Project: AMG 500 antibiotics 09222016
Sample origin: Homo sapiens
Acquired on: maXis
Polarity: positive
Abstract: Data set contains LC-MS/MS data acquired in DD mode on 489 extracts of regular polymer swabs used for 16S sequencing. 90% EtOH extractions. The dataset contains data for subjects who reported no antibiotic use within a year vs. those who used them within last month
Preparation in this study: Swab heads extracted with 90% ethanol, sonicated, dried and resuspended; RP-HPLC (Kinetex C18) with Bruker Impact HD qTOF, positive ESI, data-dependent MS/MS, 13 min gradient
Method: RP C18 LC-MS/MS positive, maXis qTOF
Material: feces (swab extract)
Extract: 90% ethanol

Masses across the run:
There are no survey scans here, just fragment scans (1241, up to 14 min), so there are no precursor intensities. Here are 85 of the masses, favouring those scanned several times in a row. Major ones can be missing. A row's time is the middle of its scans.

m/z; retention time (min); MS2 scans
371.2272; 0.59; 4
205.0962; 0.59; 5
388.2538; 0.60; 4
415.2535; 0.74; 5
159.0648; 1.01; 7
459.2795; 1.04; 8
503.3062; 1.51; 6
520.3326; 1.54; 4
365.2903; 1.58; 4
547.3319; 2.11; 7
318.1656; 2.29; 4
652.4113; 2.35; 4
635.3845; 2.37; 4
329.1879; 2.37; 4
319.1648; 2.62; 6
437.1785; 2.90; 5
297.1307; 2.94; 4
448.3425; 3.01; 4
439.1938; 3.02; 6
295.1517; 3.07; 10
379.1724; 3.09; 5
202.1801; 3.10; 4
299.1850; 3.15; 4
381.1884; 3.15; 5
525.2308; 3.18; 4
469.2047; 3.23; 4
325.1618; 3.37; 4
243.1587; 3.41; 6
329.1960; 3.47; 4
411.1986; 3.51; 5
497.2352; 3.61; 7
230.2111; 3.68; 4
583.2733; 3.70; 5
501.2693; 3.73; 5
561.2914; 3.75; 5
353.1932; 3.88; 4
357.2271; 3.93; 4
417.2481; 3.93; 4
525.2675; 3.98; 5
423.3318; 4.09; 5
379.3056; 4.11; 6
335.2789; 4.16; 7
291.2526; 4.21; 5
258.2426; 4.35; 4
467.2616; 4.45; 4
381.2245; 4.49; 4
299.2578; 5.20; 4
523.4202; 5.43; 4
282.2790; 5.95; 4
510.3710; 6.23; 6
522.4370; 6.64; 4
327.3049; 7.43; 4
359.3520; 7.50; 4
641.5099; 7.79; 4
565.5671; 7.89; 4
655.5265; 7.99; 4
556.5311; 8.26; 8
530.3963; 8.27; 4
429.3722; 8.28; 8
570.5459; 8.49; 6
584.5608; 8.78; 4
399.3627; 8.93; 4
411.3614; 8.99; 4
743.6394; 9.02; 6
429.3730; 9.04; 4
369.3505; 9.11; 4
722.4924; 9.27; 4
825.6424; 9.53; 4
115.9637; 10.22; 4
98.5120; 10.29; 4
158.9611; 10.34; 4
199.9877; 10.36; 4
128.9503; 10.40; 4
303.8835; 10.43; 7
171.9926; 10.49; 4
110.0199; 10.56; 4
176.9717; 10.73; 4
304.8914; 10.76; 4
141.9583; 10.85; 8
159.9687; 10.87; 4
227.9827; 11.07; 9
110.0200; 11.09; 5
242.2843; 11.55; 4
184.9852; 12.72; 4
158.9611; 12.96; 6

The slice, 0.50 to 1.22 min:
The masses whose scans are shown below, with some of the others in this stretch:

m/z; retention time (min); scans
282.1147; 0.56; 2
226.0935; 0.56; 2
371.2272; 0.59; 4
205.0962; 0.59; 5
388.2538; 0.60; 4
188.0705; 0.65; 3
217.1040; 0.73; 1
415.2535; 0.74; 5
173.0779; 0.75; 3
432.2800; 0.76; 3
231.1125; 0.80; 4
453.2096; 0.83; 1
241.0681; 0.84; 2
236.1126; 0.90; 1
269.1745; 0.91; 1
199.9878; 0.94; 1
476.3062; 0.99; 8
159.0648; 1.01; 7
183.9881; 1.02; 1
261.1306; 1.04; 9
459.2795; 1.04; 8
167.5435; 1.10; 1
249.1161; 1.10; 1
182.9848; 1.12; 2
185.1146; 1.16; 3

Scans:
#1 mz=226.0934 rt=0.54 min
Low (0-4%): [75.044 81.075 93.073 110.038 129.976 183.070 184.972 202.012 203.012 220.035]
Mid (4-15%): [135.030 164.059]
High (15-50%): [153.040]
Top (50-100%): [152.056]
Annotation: Tentatively Acyclovir, Nc1nc(O)c2ncn(COCCO)c2n1 (C8H11N5O3, [M+H]+). This spectrum alone may not be enough to confirm it.
Peaks:
135.030: C5H3N4O+ loss of C3H9NO2
152.056: C5H6N5O+ loss of C3H6O2
153.040: C5H5N4O2+ loss of C3H7NO
Structure candidates for C8H11N5O3 [M+H]+, most likely first:
Acyclovir, Nc1nc(O)c2ncn(COCCO)c2n1, p=0.65
other, p=0.35

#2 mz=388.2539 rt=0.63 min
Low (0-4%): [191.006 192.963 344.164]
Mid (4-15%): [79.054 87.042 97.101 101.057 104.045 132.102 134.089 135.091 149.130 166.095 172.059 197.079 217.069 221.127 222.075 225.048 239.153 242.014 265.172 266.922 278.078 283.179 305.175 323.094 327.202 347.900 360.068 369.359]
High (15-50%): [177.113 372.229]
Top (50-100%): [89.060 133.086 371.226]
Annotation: Composition C16H38NO9+; not identified further. Likely class: Organooxygen compounds.
Peaks:
79.054: C6H7+
89.060: C4H9O2+
97.101: C7H13+
133.086: C6H13O3+
177.113: C11H15NO+•
327.202: C14H31O8+ loss of C2H7NO
371.226: C16H35O9+ loss of NH3

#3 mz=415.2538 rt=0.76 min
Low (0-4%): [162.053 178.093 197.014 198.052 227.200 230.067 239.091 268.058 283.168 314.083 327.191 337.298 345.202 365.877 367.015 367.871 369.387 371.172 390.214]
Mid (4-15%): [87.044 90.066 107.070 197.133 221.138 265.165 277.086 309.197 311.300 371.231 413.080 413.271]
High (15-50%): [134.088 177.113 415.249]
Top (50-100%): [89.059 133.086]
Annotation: [M+H]+ of C18H38O10. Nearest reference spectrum Nonaethylene glycol, OCCOCCOCCOCCOCCOCCOCCOCCOCCO; the fit is partial, so an isomer is as likely. Class: Organooxygen compounds.
Peaks:
87.044: C4H7O2+
89.059: C4H9O2+
107.070: C4H11O3+
133.086: C6H13O3+
177.113: C8H17O4+
221.138: C10H21O5+ loss of C8H18O5
265.165: C12H25O6+ loss of C6H14O4
415.249: precursor

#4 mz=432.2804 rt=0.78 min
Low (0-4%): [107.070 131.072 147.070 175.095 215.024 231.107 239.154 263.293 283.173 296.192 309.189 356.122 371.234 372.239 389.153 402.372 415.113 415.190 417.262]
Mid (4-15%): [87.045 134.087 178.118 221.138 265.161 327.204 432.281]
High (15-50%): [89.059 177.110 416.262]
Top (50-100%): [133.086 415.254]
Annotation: Appears at about the same time as scan 3, and together they fit one molecule, C18H38O10, as [M+H]+ there and [M+NH4]+ here. Likely Nonaethylene glycol, OCCOCCOCCOCCOCCOCCOCCOCCOCCO (C18H38O10, [M+NH4]+). Likely class: Organooxygen compounds.
Peaks:
89.059: C4H9O2+ from *CCOCCO
133.086: C6H13O3+ from *CCOCCOCCO
221.138: C10H21O5+ from *CCOCCOCCOCCOCCO
415.254: C18H39O10+ loss of NH3
432.281: precursor
Structure candidates for C18H38O10 [M+NH4]+, most likely first:
Nonaethylene glycol, OCCOCCOCCOCCOCCOCCOCCOCCOCCO, p=0.84
other, p=0.16

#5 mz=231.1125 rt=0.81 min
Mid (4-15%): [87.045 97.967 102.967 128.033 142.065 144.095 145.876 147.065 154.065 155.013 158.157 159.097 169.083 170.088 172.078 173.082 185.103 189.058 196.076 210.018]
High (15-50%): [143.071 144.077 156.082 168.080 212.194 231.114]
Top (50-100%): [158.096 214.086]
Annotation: Ion C13H15N2O2+, likely [M+H]+ of C13H14N2O2; structure open.
Peaks:
142.065: C10H8N+ loss of C3H7NO2
154.065: C11H8N+ loss of C2H7NO2
158.096: C11H12N+ loss of C2H3NO2
168.080: C12H10N+ loss of CH5NO2
173.082: C11H11NO+•
196.076: C13H10NO+ loss of H2O + NH3
214.086: C13H12NO2+ loss of NH3
231.114: precursor

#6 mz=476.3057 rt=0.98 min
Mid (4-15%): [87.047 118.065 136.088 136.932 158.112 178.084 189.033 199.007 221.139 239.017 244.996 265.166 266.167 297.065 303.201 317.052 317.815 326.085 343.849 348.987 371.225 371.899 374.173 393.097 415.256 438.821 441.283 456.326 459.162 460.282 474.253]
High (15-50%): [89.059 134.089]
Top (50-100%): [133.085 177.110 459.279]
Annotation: Likely decaethylene glycol, OCCOCCOCCOCCOCCOCCOCCOCCOCCOCCO (C20H42O11, [M+NH4]+). Likely class: Organooxygen compounds.
Peaks:
89.059: C4H9O2+ from *CCOCCO
133.085: C6H13O3+ from *CCOCCOCCO
221.139: C13H19NO2+•
371.225: C16H35O9+ from *OCCOCCOCCOCCOCCOCCOCCOCCO
459.279: C20H43O11+ loss of NH3
Structure candidates for C20H42O11 [M+NH4]+, most likely first:
decaethylene glycol, OCCOCCOCCOCCOCCOCCOCCOCCOCCOCCO, p=0.83
other, p=0.17

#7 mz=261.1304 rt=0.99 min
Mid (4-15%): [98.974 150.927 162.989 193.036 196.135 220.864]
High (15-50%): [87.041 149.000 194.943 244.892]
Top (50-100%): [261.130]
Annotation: Tentative composition C10H22NaO6+. Another ion of the same compound would help confirm this.

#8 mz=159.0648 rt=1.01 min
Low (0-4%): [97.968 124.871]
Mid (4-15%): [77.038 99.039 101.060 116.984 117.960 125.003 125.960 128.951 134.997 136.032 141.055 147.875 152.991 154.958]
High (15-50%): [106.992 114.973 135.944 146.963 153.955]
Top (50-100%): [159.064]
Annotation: Ion C7H11O4+, likely [M+H]+ of C7H10O4; structure open. Much of the strong signal is not assigned to this ion.

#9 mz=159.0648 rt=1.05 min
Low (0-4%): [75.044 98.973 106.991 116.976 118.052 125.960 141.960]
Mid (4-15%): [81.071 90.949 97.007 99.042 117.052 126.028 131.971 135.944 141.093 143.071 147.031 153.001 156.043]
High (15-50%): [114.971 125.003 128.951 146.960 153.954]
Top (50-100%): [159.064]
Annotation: Tentative composition C7H11O4+. This scan alone may not settle the call.

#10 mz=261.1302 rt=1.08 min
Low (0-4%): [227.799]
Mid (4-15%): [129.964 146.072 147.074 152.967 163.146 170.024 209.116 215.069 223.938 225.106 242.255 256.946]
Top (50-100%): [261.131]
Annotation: Tentative composition C10H22NaO6+. Another ion of the same compound would help confirm this.

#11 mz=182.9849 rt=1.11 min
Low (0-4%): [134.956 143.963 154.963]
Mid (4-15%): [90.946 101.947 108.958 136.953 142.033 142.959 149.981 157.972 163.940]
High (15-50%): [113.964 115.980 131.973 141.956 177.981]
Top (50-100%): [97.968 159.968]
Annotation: Likely inorganic or metal-containing ion.

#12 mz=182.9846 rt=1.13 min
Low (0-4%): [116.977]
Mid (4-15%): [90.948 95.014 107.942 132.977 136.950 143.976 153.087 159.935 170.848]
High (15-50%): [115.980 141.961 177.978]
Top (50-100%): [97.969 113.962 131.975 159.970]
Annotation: Likely inorganic or metal-containing ion.

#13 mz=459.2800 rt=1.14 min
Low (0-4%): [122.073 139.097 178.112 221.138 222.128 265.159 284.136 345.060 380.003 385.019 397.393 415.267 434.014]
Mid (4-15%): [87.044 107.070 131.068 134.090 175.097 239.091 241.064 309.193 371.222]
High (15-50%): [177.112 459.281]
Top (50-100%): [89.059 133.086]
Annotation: Appears at about the same time as scan 6, and together they fit one molecule, C20H42O11, as [M+NH4]+ there and [M+H]+ here. Level 3: C20H42O11 | [M+H]+ | decaethylene glycol or isomer | C(O)COCCOCCOCCOCCOCCOCCOCCOCCOCCO. (Organooxygen compounds).
Peaks:
87.044: C4H7O2+
89.059: C4H9O2+
107.070: C4H11O3+
133.086: C6H13O3+
175.097: C8H15O4+
177.112: C8H17O4+
221.138: C10H21O5+
459.281: precursor

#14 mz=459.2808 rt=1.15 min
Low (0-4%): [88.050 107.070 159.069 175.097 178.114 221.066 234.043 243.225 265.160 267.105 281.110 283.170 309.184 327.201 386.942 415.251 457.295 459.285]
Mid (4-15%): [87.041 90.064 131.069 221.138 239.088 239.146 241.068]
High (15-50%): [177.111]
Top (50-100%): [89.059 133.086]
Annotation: Appears at about the same time as scan 6, and the two masses fit one molecule, C20H42O11, as [M+NH4]+ there and [M+H]+ here. C20H42O11, [M+H]+: decaethylene glycol or an isomer (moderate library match). OCCOCCOCCOCCOCCOCCOCCOCCOCCOCCO. (Organic oxygen compounds > Organooxygen compounds).
Peaks:
89.059: C4H9O2+
107.070: C4H11O3+
133.086: C6H13O3+
175.097: C8H15O4+
177.111: C8H17O4+
221.138: C10H21O5+
327.201: C14H31O8+ loss of C6H12O3
415.251: C18H39O10+ loss of C2H4O

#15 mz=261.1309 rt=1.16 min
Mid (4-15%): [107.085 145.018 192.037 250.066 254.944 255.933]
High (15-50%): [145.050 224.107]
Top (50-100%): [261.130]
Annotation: Tentative composition C10H22NaO6+. Another ion of the same compound would help confirm this.

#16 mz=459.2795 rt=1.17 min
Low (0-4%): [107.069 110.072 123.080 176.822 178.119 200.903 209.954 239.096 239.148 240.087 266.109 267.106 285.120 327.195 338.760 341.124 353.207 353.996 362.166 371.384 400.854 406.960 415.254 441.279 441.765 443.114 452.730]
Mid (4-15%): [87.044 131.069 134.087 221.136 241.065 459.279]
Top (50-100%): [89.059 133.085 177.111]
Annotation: Comes out with scan 6, and together they fit one molecule, C20H42O11, as [M+NH4]+ there and [M+H]+ here. [M+H]+ of C20H42O11. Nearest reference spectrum decaethylene glycol, OCCOCCOCCOCCOCCOCCOCCOCCOCCOCCO; the fit is partial, so an isomer is as likely. Compound class: Organooxygen compounds.
Peaks:
87.044: C4H7O2+
89.059: C4H9O2+
107.069: C4H11O3+
131.069: C6H11O3+
133.085: C6H13O3+
177.111: C8H17O4+
221.136: C10H21O5+
239.148: C10H23O6+
415.254: C18H39O10+ loss of C2H4O
459.279: precursor

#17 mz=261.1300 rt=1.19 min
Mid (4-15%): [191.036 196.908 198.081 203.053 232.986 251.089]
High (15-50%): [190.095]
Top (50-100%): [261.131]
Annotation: Tentative composition C10H22NaO6+. Another ion of the same compound would help confirm this.

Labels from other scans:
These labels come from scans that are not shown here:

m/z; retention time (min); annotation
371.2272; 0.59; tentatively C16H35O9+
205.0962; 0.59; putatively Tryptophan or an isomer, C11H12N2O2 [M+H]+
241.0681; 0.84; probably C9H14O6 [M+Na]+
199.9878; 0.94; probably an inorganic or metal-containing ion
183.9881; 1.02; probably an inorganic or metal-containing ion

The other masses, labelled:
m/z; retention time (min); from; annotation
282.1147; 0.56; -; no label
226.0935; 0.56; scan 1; tentatively Acyclovir, C8H11N5O3 [M+H]+
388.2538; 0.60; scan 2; C16H38NO9+
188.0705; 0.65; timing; probably [M+H-NH3]+ of the molecule that gives 205.0962 (putatively Tryptophan or an isomer)
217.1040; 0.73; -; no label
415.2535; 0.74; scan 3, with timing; probably [M+H]+ of the molecule that gives 432.2800 (likely Nonaethylene glycol), usually a lab contaminant
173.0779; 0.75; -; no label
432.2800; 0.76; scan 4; likely Nonaethylene glycol, C18H38O10 [M+NH4]+, usually a lab contaminant
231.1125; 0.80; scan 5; probably C13H14N2O2 [M+H]+
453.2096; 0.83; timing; probably [M+K]+ of the molecule that gives 432.2800 (likely Nonaethylene glycol), usually a lab contaminant
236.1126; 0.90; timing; probably [M+NH4]+ of the molecule that gives 241.0681 (C9H14O6)
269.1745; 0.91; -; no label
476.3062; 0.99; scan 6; likely decaethylene glycol, C20H42O11 [M+NH4]+, usually a lab contaminant
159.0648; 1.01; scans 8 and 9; probably C7H10O4 [M+H]+ (the spectrum may be mixed)
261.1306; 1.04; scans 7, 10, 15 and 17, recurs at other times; tentatively C10H22NaO6+ (perhaps background, or a peak's tail)
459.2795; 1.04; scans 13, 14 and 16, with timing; probably [M+H]+ of the molecule that gives 476.3062 (likely decaethylene glycol), usually a lab contaminant
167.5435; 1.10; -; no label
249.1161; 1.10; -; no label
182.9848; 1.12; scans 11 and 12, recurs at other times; probably an inorganic or metal-containing ion (perhaps background, or a peak's tail)
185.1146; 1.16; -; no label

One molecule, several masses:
- At 0.59 min, 2 masses probably come from one molecule, putatively Tryptophan or an isomer (C11H12N2O2): 205.0962 [M+H]+ and 188.0705 [M+H-NH3]+.
- At 0.76 min, 3 masses probably come from one molecule, likely Nonaethylene glycol (C18H38O10), usually a lab contaminant: 432.2800 [M+NH4]+, 415.2535 [M+H]+ and 453.2096 [M+K]+.
- At 0.84 min, 2 masses probably come from one molecule, C9H14O6: 241.0681 [M+Na]+ and 236.1126 [M+NH4]+.
- At 0.99 min, 2 masses probably come from one molecule, likely decaethylene glycol (C20H42O11), usually a lab contaminant: 476.3062 [M+NH4]+ and 459.2795 [M+H]+.